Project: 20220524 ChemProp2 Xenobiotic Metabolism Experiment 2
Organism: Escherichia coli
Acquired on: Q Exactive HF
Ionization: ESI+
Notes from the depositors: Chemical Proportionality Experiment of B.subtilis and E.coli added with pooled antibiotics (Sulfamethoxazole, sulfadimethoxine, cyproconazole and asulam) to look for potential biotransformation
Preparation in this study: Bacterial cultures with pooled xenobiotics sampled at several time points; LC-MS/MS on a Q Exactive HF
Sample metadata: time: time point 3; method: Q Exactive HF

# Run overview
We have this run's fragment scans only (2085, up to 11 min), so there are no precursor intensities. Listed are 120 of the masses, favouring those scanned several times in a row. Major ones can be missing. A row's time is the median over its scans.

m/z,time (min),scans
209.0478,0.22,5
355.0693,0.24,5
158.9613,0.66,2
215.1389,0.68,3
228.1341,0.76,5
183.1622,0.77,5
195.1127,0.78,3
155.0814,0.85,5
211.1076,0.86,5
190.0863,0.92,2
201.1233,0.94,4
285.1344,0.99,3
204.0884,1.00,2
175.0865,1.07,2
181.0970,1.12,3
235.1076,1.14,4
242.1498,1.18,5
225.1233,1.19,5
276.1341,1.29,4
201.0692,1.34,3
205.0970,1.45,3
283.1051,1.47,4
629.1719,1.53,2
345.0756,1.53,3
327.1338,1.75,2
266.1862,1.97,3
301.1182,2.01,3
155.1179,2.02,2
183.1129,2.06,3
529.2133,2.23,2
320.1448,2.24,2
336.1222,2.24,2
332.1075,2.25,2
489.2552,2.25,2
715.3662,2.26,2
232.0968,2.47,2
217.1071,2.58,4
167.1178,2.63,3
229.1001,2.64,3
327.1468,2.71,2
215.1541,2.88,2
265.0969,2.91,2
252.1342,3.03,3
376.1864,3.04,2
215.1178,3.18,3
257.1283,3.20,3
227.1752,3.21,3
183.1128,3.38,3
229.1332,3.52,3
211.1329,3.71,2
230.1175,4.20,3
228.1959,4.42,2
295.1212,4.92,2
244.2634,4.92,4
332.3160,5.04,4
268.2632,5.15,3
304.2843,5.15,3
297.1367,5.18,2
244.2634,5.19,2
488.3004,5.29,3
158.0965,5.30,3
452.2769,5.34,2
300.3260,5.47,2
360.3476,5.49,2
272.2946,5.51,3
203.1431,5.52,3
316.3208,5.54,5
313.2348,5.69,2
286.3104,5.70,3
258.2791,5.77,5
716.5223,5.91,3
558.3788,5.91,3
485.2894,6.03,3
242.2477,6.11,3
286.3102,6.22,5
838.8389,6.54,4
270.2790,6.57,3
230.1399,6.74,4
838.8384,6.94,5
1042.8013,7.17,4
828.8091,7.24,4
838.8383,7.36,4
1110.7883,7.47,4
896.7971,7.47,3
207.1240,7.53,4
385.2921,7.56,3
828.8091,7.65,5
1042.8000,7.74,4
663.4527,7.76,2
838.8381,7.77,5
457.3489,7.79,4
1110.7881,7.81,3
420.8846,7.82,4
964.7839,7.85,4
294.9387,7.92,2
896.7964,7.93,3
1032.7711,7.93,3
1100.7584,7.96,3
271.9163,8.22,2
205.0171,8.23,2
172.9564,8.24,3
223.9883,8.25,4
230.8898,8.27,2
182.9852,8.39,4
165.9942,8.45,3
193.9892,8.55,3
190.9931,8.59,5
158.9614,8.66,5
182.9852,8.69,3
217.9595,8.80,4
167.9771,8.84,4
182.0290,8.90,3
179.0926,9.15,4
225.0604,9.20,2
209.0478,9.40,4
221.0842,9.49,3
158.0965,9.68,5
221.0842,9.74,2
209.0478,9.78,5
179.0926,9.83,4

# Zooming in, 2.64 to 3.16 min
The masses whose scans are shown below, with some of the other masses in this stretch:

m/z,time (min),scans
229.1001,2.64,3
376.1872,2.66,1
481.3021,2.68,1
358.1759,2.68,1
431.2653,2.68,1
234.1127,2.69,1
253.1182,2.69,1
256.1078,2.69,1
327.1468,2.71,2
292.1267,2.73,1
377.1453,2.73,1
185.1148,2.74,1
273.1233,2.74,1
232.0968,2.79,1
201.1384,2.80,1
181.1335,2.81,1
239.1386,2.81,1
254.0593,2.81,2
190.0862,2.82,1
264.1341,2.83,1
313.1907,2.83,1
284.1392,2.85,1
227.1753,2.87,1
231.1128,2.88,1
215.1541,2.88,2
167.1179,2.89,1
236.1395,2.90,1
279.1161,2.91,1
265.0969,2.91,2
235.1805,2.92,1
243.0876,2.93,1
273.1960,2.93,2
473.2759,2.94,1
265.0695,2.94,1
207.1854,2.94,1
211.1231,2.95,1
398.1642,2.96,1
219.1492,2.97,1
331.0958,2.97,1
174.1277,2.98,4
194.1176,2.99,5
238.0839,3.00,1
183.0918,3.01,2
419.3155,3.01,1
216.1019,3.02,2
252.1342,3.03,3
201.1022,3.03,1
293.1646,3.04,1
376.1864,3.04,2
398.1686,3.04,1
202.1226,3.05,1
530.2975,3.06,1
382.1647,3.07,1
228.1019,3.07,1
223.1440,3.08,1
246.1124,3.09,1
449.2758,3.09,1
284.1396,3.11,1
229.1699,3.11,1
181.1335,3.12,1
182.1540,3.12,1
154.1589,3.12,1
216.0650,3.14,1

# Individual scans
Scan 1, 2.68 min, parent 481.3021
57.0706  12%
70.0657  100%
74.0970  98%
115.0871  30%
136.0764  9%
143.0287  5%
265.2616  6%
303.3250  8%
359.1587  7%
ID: Low-mass fragments fit 115.0871 C5H11N2O+, 74.0970 C4H12N+, 70.0657 C4H8N+. Commonly read as 70.0657 (proline immonium), though other structures fit.

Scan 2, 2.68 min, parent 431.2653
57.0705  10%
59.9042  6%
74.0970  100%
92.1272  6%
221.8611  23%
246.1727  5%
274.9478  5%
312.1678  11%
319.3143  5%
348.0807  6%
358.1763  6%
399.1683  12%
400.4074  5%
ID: Ranked ion formulas (unconfirmed): C23H35N4O4+, score 0.09. Low-mass fragments fit 74.0970 C4H12N+, 57.0705 C4H9+.

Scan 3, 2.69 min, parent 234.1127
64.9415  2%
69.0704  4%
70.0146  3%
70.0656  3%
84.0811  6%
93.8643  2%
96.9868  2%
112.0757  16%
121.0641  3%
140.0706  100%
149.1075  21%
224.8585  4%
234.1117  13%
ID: Likely formula C13H15NO3 ([M+H]+, ion C13H16NO3+).
Candidates for C13H15NO3 [M+H]+, with the chance of each: 1-(2-phenoxyethyl)piperidine-2,6-dione, O=C1CCCC(=O)N1CCOc1ccccc1 0.17; not listed 0.83
Peaks: 234.1117: C13H16NO3+ precursor; 140.0706: C7H10NO2+ (loss of C6H6O); 112.0757: C6H10NO+; 84.0811: C5H10N+

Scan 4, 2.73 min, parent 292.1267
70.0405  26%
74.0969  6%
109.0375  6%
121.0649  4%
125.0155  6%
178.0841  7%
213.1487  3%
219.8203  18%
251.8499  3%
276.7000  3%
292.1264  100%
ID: Likely formula C12H19N3O4 ([M+Na]+, ion C12H19N3NaO4+). This scan alone may not settle the call.
Peaks: 292.1264: C12H19N3NaO4+ precursor; 178.0841: C8H13NNaO2+; 121.0649: C8H9O+; 109.0375: C3H6N2NaO+; 74.0969: C4H12N+

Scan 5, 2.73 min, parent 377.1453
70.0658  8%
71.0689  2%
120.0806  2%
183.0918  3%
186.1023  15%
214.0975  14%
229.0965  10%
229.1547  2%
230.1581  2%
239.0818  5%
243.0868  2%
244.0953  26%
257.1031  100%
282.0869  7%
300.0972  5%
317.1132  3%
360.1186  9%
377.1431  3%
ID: [M+H]+ of C17H20N4O6, probably Riboflavin, Cc1cc2nc3c(=O)[nH]c(=O)nc-3n(CC(O)C(O)C(O)CO)c2cc1C.
Candidates for C17H20N4O6 [M+H]+, with the chance of each: Riboflavin, Cc1cc2nc3c(=O)[nH]c(=O)nc-3n(CC(O)C(O)C(O)CO)c2cc1C 0.81; not listed 0.19
Peaks: 377.1431: C17H21N4O6+ precursor; 360.1186: C17H18N3O6+ (loss of NH3); 300.0972: C15H14N3O4+ (loss of C2H7NO2); 282.0869: C15H12N3O3+; 239.0818: C14H11N2O2+; 229.0965: C13H13N2O2+; 214.0975: C12H12N3O+; 186.1023: C11H12N3+; 70.0658: C4H8N+

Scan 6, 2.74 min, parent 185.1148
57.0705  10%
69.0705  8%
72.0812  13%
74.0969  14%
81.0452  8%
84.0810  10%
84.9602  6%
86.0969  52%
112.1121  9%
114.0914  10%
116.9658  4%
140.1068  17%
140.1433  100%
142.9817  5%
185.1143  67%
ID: Low-mass fragments fit 140.1068 C8H14NO+, 114.0914 C6H12NO+, 112.1121 C7H14N+.

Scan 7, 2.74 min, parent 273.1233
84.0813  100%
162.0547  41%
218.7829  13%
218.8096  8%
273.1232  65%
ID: Likely formula C15H16N2O3 ([M+H]+, ion C15H17N2O3+).
Candidates for C15H16N2O3 [M+H]+, with the chance of each: 1-amino-N-(2-oxochromen-6-yl)cyclopentane-1-carboxamide, NC1(C(=O)Nc2ccc3oc(=O)ccc3c2)CCCC1 0.12; not listed 0.88
Peaks: 273.1232: C15H17N2O3+ precursor; 162.0547: C9H8NO2+; 84.0813: C5H10N+

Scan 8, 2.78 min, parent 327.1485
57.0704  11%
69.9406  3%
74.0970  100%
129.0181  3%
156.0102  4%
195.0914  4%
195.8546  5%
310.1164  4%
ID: Ranked ion formulas (unconfirmed): C14H23N4O3S+, score 0.48; C22H19N2O+, score 0.20. Low-mass fragments fit 74.0970 C4H12N+, 57.0704 C4H9+.

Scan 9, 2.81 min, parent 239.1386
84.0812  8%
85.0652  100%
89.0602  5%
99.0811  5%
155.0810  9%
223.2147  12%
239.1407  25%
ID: Ion formula C12H19N2O3+; adduct and structure open.
Candidates for C12H18N2O3 [M+H]+, with the chance of each: 3-(4-oxopentyl)-1,3-diazaspiro[4.4]nonane-2,4-dione, CC(=O)CCCN1C(=O)NC2(CCCC2)C1=O 0.12; not listed 0.88
Peaks: 239.1407: C12H19N2O3+ precursor; 155.0810: C7H11N2O2+ (loss of C5H8O); 99.0811: C6H11O+; 85.0652: C5H9O+; 84.0812: C5H10N+

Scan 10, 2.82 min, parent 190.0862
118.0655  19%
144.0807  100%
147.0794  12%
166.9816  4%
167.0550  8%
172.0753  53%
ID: Tentatively 2-hydroxy-1-(1H-indol-3-yl)propan-1-one, CC(O)C(=O)c1c[nH]c2ccccc12 (C11H11NO2, [M+H]+).
Candidates for C11H11NO2 [M+H]+, with the chance of each: 2-hydroxy-1-(1H-indol-3-yl)propan-1-one, CC(O)C(=O)c1c[nH]c2ccccc12 0.51; not listed 0.49
Peaks: 172.0753: C11H10NO+ (loss of H2O); 144.0807: C10H10N+ (loss of CH2O2); 118.0655: C8H8N+ (loss of C3H4O2)

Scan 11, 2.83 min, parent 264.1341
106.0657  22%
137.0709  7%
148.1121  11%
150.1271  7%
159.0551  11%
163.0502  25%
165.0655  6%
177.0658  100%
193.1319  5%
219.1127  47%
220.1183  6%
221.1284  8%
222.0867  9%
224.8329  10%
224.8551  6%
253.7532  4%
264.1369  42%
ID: Best ion formula, uncertain: C13H18N3O3+.
Peaks: 264.1369: C13H18N3O3+ precursor; 222.0867: C10H12N3O3+ (loss of C3H6); 221.1284: C12H17N2O2+ (loss of HNCO); 219.1127: C12H15N2O2+ (loss of CH3NO); 177.0658: C9H9N2O2+ (loss of C4H9NO); 165.0655: C8H9N2O2+ (loss of C5H9NO); 163.0502: C8H7N2O2+; 159.0551: C9H7N2O+; 150.1271: C10H16N+; 148.1121: C10H14N+; 137.0709: C7H9N2O+; 106.0657: C7H8N+

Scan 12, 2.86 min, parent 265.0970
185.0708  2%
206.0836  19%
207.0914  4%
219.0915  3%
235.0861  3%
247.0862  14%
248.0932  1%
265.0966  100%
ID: [M+H]+ of C16H12N2O2, probably Perlolyrine, OCc1ccc(-c2nccc3c2[nH]c2ccccc23)o1.
Candidates for C16H12N2O2 [M+H]+, with the chance of each: Perlolyrine, OCc1ccc(-c2nccc3c2[nH]c2ccccc23)o1 0.74; not listed 0.26
Peaks: 265.0966: C16H13N2O2+ precursor; 247.0862: C16H11N2O+ (loss of H2O); 235.0861: C15H11N2O+ (loss of CH2O); 219.0915: C15H11N2+ (loss of CH2O2); 207.0914: C14H11N2+ (loss of C2H2O2); 206.0836: C14H10N2+•; 185.0708: C11H9N2O+ (loss of C5H4O)

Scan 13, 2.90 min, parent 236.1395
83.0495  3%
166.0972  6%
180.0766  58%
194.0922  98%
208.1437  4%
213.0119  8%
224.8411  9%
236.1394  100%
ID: Best ion formula, uncertain: C12H18N3O2+.
Peaks: 236.1394: C12H18N3O2+ precursor; 208.1437: C11H18N3O+ (loss of CO); 194.0922: C9H12N3O2+ (loss of C3H6); 180.0766: C8H10N3O2+ (loss of C4H8); 166.0972: C8H12N3O+ (loss of C4H6O)

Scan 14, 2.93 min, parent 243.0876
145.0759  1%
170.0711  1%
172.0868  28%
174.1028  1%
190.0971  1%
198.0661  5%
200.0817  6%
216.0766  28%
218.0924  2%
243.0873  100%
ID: Level 2: lumichrome | C12H10N4O2 | [M+H]+ | Cc1cc2nc3[nH]c(=O)[nH]c(=O)c3nc2cc1C.
Peaks: 243.0873: C12H11N4O2+ precursor; 216.0766: C11H10N3O2+ (loss of HCN); 200.0817: C11H10N3O+ (loss of HNCO); 198.0661: C11H8N3O+ (loss of CH3NO); 172.0868: C10H10N3+ (loss of C2HNO2)

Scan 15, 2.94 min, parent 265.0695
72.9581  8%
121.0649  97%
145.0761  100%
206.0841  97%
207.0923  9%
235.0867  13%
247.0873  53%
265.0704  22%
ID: Appears at about the same time as scan 14, and together they fit one molecule, C12H10N4O2, as [M+H]+ there and [M+Na]+ here. [M+Na]+ of C12H10N4O2, probably lumichrome, Cc1cc2nc3[nH]c(=O)[nH]c(=O)c3nc2cc1C. Class: Pteridines and derivatives. This ion alone may not settle the call.
Peaks: 265.0704: C12H10N4NaO2+ precursor; 145.0761: C9H9N2+; 121.0649: C8H9O+

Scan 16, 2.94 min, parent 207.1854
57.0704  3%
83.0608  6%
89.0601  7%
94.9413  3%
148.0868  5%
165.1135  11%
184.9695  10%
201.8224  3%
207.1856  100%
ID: Best ion formula, uncertain: C13H23N2+.

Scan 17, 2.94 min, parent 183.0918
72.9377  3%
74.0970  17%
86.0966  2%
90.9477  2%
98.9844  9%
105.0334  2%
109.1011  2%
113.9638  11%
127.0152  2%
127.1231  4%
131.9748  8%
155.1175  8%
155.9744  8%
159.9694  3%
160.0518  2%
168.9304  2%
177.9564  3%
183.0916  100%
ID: Best ion formula, uncertain: C12H11N2+. This ion alone may not settle the call.

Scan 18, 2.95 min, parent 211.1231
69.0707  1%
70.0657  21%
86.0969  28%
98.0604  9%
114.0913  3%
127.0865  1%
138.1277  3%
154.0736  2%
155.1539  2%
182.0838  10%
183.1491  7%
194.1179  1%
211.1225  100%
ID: Likely formula C14H14N2 ([M+H]+, ion C14H15N2+).

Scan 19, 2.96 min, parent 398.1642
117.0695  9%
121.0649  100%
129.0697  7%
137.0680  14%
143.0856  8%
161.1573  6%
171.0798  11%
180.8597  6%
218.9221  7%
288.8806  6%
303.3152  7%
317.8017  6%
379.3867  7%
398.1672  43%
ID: Low-mass fragments fit 143.0856 C11H11+, 129.0697 C10H9+, 121.0649 C8H9O+, 117.0695 C9H9+.

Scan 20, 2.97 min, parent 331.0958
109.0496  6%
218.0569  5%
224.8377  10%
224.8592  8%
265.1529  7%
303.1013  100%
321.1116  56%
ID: Mass differences fit CO to 303.1013. Low-mass fragments fit 109.0496 C3H9O4+.

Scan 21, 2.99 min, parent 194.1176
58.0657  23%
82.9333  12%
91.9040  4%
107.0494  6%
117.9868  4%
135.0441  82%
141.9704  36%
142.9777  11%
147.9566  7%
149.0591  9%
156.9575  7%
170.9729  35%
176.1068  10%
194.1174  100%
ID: Ion formula C11H16NO2+; adduct and structure open. This scan alone may not settle the call.
Peaks: 194.1174: C11H16NO2+ precursor; 176.1068: C11H14NO+ (loss of H2O); 149.0591: C9H9O2+ (loss of C2H7N); 135.0441: C8H7O2+ (loss of C3H9N); 107.0494: C7H7O+ (loss of C4H9NO); 58.0657: C3H8N+

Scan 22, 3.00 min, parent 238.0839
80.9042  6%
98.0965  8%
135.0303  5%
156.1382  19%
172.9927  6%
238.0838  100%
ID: Ion formula C13H13NNaO2+; adduct and structure open. This ion alone may not settle the call.

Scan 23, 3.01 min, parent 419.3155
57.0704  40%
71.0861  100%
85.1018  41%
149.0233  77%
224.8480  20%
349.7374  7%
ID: Likely formula C26H42O4 ([M+H]+, ion C26H43O4+).
Peaks: 149.0233: C8H5O3+; 85.1018: C6H13+; 71.0861: C5H11+; 57.0704: C4H9+

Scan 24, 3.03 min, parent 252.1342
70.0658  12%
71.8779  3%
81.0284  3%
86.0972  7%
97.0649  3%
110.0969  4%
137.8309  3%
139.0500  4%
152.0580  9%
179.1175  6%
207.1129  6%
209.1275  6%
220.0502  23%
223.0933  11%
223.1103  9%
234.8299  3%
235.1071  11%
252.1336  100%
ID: Best ion formula, uncertain: C12H18N3O3+.
Peaks: 252.1336: C12H18N3O3+ precursor; 235.1071: C12H15N2O3+ (loss of NH3); 207.1129: C11H15N2O2+ (loss of CH3NO); 179.1175: C10H15N2O+ (loss of C2H3NO2); 152.0580: C7H8N2O2+•; 139.0500: C6H7N2O2+; 110.0969: C7H12N+; 97.0649: C6H9O+; 86.0972: C5H12N+; 70.0658: C4H8N+

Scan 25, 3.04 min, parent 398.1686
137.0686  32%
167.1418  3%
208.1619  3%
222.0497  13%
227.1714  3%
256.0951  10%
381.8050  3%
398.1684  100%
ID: Best ion formula, uncertain: C19H25N3NaO5+.
Peaks: 398.1684: C19H25N3NaO5+ precursor; 256.0951: C13H15NNaO3+; 222.0497: C9H11NaO5+•; 137.0686: C5H10N2NaO+

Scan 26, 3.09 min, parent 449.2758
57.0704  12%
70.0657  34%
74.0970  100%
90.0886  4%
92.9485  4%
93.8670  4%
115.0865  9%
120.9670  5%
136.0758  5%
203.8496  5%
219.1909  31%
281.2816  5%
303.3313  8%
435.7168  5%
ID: Low-mass fragments fit 115.0865 C5H11N2O+, 74.0970 C4H12N+, 70.0657 C4H8N+, 57.0704 C4H9+. Commonly read as 70.0657 (proline immonium), though other structures fit.

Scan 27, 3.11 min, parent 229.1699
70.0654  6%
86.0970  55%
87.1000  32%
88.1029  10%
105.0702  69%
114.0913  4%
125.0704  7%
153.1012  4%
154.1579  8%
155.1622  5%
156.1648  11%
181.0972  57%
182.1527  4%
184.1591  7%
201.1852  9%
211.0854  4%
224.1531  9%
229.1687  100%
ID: Ion formula C15H21N2+; adduct and structure open.

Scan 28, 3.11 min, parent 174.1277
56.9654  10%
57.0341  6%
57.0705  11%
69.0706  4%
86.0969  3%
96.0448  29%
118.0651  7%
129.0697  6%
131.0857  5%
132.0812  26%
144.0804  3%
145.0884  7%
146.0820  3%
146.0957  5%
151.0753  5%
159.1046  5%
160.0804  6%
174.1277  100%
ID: Ion formula C12H16N+; adduct and structure open.
Candidates for C12H15N [M+H]+, with the chance of each: 2,2,4-Trimethyl-1,2-dihydroquinoline, CC1=CC(C)(C)Nc2ccccc21 0.38; not listed 0.62
Peaks: 174.1277: C12H16N+ precursor; 159.1046: C11H13N+•; 146.0957: C10H12N+ (loss of C2H4); 145.0884: C10H11N+•; 144.0804: C10H10N+ (loss of C2H6); 132.0812: C9H10N+ (loss of C3H6); 131.0857: C10H11+ (loss of C2H5N); 129.0697: C10H9+ (loss of C2H7N); 118.0651: C8H8N+ (loss of C4H8); 86.0969: C5H12N+ (loss of C7H4); 69.0706: C5H9+; 57.0705: C4H9+

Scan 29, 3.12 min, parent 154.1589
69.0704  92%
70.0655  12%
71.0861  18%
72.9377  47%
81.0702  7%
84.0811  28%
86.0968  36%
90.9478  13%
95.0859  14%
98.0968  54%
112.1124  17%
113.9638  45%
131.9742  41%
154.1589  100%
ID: Ion formula C10H20N+; adduct and structure open.
Peaks: 154.1589: C10H20N+ precursor; 112.1124: C7H14N+ (loss of C3H6); 98.0968: C6H12N+ (loss of C4H8); 95.0859: C7H11+ (loss of C3H9N); 86.0968: C5H12N+ (loss of C5H8); 84.0811: C5H10N+ (loss of C5H10); 81.0702: C6H9+ (loss of C4H11N); 71.0861: C5H11+ (loss of C5H9N); 70.0655: C4H8N+ (loss of C6H12); 69.0704: C5H9+ (loss of C5H11N)

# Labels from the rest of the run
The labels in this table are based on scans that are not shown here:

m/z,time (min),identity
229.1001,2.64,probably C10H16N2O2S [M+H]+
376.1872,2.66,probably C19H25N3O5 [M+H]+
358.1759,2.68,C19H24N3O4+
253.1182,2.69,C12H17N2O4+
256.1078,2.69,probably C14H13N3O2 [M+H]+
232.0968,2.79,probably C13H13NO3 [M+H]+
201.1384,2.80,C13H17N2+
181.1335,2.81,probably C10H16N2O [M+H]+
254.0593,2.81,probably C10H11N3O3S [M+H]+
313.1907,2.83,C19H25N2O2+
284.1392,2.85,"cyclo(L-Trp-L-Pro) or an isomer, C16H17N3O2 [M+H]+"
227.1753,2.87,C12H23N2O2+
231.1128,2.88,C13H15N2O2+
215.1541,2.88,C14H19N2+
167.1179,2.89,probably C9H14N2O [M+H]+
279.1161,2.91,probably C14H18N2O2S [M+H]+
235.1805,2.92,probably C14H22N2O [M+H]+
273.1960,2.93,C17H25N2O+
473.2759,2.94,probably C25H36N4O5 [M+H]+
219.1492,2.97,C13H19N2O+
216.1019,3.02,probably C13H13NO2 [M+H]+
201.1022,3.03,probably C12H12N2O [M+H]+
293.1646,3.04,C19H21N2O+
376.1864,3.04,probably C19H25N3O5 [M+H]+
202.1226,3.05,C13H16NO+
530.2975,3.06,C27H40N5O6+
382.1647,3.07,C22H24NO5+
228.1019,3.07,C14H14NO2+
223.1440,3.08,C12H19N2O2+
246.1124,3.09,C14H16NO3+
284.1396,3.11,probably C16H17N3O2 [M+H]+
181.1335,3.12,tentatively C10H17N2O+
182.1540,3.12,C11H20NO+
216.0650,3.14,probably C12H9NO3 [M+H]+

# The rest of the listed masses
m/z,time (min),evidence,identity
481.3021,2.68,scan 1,no label
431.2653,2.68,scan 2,no label
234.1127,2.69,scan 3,probably C13H15NO3 [M+H]+
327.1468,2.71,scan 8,no label
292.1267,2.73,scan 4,probably C12H19N3O4 [M+Na]+
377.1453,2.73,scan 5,"likely Riboflavin, C17H20N4O6 [M+H]+"
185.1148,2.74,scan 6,no label
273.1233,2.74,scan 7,probably C15H16N2O3 [M+H]+
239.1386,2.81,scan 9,C12H19N2O3+
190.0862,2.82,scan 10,"tentatively 2-hydroxy-1-(1H-indol-3-yl)propan-1-one, C11H11NO2 [M+H]+"
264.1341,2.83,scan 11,tentatively C13H18N3O3+
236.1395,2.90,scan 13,tentatively C12H18N3O2+
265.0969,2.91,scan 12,"likely Perlolyrine, C16H12N2O2 [M+H]+"
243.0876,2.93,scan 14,"putatively lumichrome, C12H10N4O2 [M+H]+"
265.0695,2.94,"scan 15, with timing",probably [M+Na]+ of the molecule that gives 243.0876 (putatively lumichrome)
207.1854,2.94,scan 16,tentatively C13H23N2+
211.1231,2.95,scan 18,probably C14H14N2 [M+H]+
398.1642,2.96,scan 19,no label
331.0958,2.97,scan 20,no label
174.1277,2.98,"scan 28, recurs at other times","C12H16N+ (perhaps background, or a peak's tail)"
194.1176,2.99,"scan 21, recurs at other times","probably C11H16NO2+ (perhaps background, or a peak's tail)"
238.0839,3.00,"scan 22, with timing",probably [M+Na]+ of the molecule that gives 216.1019 (C13H13NO2)
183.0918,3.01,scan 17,tentatively C12H11N2+
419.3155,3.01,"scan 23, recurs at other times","probably C26H42O4 [M+H]+ (perhaps background, or a peak's tail)"
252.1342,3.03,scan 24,tentatively C12H18N3O3+
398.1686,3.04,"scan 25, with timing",probably [M+Na]+ of the molecule that gives 376.1864 (C19H25N3O5)
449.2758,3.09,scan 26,no label
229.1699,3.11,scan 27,probably C15H21N2+
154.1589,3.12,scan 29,C10H20N+

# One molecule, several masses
- At 2.93 min, 2 masses probably come from one molecule, putatively lumichrome (C12H10N4O2): 243.0876 [M+H]+ and 265.0695 [M+Na]+.
- At 3.02 min, 2 masses probably come from one molecule, C13H13NO2: 216.1019 [M+H]+ and 238.0839 [M+Na]+.
- At 3.04 min, 2 masses probably come from one molecule, C19H25N3O5: 376.1864 [M+H]+ and 398.1686 [M+Na]+.